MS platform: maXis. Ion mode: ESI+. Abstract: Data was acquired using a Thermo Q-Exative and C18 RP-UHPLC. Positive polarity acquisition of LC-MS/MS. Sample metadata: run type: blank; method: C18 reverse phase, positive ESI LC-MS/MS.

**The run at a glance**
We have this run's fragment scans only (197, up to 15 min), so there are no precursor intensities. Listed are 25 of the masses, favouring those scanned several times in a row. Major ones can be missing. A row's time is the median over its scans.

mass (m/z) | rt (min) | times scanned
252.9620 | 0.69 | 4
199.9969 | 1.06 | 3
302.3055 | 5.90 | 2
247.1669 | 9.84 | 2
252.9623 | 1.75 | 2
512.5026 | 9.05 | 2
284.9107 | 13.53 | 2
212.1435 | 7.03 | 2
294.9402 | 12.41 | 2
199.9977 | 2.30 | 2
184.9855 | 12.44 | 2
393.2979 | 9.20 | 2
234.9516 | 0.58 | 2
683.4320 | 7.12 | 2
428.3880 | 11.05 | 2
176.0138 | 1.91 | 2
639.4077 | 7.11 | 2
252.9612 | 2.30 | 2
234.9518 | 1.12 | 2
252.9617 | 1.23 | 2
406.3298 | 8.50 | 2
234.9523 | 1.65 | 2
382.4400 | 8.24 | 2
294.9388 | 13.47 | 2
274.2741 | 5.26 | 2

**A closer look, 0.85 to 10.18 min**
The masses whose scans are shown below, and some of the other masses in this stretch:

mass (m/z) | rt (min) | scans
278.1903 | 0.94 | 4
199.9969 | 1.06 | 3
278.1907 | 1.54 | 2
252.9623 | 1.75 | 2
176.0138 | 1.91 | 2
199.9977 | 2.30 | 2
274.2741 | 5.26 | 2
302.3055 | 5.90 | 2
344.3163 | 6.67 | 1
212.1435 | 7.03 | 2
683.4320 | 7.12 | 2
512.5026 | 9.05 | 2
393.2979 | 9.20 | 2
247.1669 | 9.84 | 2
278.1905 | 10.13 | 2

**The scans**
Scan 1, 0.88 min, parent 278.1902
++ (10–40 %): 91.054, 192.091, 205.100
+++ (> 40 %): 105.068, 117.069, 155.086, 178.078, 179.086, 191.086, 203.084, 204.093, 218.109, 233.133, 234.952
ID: Composition C20H24N+; not identified further. (p = 1.00).
Assigned peaks:
- 91.054: C7H7+ (C13H17N lost)
- 117.069: C9H9+ (C11H15N lost)
- 155.086: C12H11+ (C8H13N lost)
- 179.086: C14H11+ (C6H13N lost)
- 191.086: C15H11+ (C5H13N lost)
- 205.100: C16H13+ (C4H11N lost)
- 233.133: C18H17+ (C2H7N lost)

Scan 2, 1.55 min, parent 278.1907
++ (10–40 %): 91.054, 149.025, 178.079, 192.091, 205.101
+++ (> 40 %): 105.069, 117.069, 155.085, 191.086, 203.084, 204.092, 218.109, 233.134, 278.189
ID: Composition C20H24N+; not identified further. (p = 1.00).
Assigned peaks:
- 91.054: C7H7+ (C13H17N lost)
- 105.069: C8H9+ (C12H15N lost)
- 117.069: C9H9+ (C11H15N lost)
- 155.085: C12H11+ (C8H13N lost)
- 191.086: C15H11+ (C5H13N lost)
- 205.101: C16H13+ (C4H11N lost)
- 233.134: C18H17+ (C2H7N lost)
- 278.189: C20H24N+ (precursor)

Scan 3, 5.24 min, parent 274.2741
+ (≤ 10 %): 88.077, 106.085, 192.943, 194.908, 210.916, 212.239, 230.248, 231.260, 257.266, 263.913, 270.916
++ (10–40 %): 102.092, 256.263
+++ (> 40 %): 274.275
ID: Composition C16H36NO2+; not identified further. (p = 0.97).
Candidates, with the chance of each:
- Palmitic acid, CCCCCCCCCCCCCCCC(=O)O as [M+NH4]+: 0.28
- Lauryldiethanolamine, CCCCCCCCCCCCN(CCO)CCO as [M+H]+: 0.12
- not listed: 0.60
Assigned peaks:
- 88.077: C4H10NO+ (C12H26O lost)
- 102.092: C5H12NO+ (C11H24O lost)
- 106.085: C4H12NO2+ (C12H24 lost)
- 212.239: C14H30N+ (C2H6O2 lost)
- 230.248: C14H32NO+ (C2H4O lost)
- 256.263: C16H34NO+ (H2O lost)
- 274.275: C16H36NO2+ (precursor)

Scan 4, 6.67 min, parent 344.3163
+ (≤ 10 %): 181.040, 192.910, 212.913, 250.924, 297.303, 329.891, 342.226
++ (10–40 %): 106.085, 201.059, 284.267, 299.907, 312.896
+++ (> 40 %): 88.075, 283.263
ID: Composition C20H42NO3+; not identified further. (p = 0.93).
Candidates, with the chance of each:
- N,N-bis(2-hydroxyethyl)hexadecanamide, CCCCCCCCCCCCCCCC(=O)N(CCO)CCO as [M+H]+: 0.15
- methyl 18-oxononadecanoate, COC(=O)CCCCCCCCCCCCCCCCC(C)=O as [M+NH4]+: 0.10
- 2-(2-aminoethoxy)ethyl hexadecanoate, CCCCCCCCCCCCCCCC(=O)OCCOCCN as [M+H]+: 0.03
- not listed: 0.72
Assigned peaks:
- 88.075: C4H10NO+
- 106.085: C4H12NO2+
- 283.263: C18H35O2+ (C2H7NO lost)

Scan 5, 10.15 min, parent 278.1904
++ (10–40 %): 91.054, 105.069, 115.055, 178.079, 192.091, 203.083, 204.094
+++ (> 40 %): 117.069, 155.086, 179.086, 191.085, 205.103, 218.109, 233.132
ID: Formula C20H23N, ion [M+H]+. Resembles Amitriptyline (CN(C)CCC=C1c2ccccc2CCc2ccccc21) but not peak for peak; possibly an isomer.
Assigned peaks:
- 91.054: C7H7+ (C13H17N lost)
- 105.069: C8H9+ (C12H15N lost)
- 115.055: C9H7+ (C11H17N lost)
- 117.069: C9H9+ (C11H15N lost)
- 155.086: C12H11+ (C8H13N lost)
- 179.086: C14H11+ (C6H13N lost)
- 191.085: C15H11+ (C5H13N lost)
- 205.103: C16H13+ (C4H11N lost)
- 233.132: C18H17+ (C2H7N lost)

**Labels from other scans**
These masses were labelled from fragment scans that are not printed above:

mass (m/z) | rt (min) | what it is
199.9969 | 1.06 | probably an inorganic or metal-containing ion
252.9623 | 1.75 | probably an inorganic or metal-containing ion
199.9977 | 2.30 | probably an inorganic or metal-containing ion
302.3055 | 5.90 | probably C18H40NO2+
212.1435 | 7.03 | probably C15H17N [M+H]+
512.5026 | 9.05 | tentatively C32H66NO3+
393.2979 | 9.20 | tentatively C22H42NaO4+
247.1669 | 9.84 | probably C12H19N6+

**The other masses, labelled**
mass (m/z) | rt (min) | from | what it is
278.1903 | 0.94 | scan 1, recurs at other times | C20H24N+ (perhaps background, or a peak's tail)
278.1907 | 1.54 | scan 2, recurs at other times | C20H24N+ (perhaps background, or a peak's tail)
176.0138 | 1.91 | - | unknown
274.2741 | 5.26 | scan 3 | C16H36NO2+
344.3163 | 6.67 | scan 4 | C20H42NO3+
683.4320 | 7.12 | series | likely a PEG-type polymer or detergent, one of a series 44.026 Da apart in neutral mass
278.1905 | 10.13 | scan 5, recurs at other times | tentatively Amitriptyline or an isomer, C20H23N [M+H]+ (perhaps background, or a peak's tail)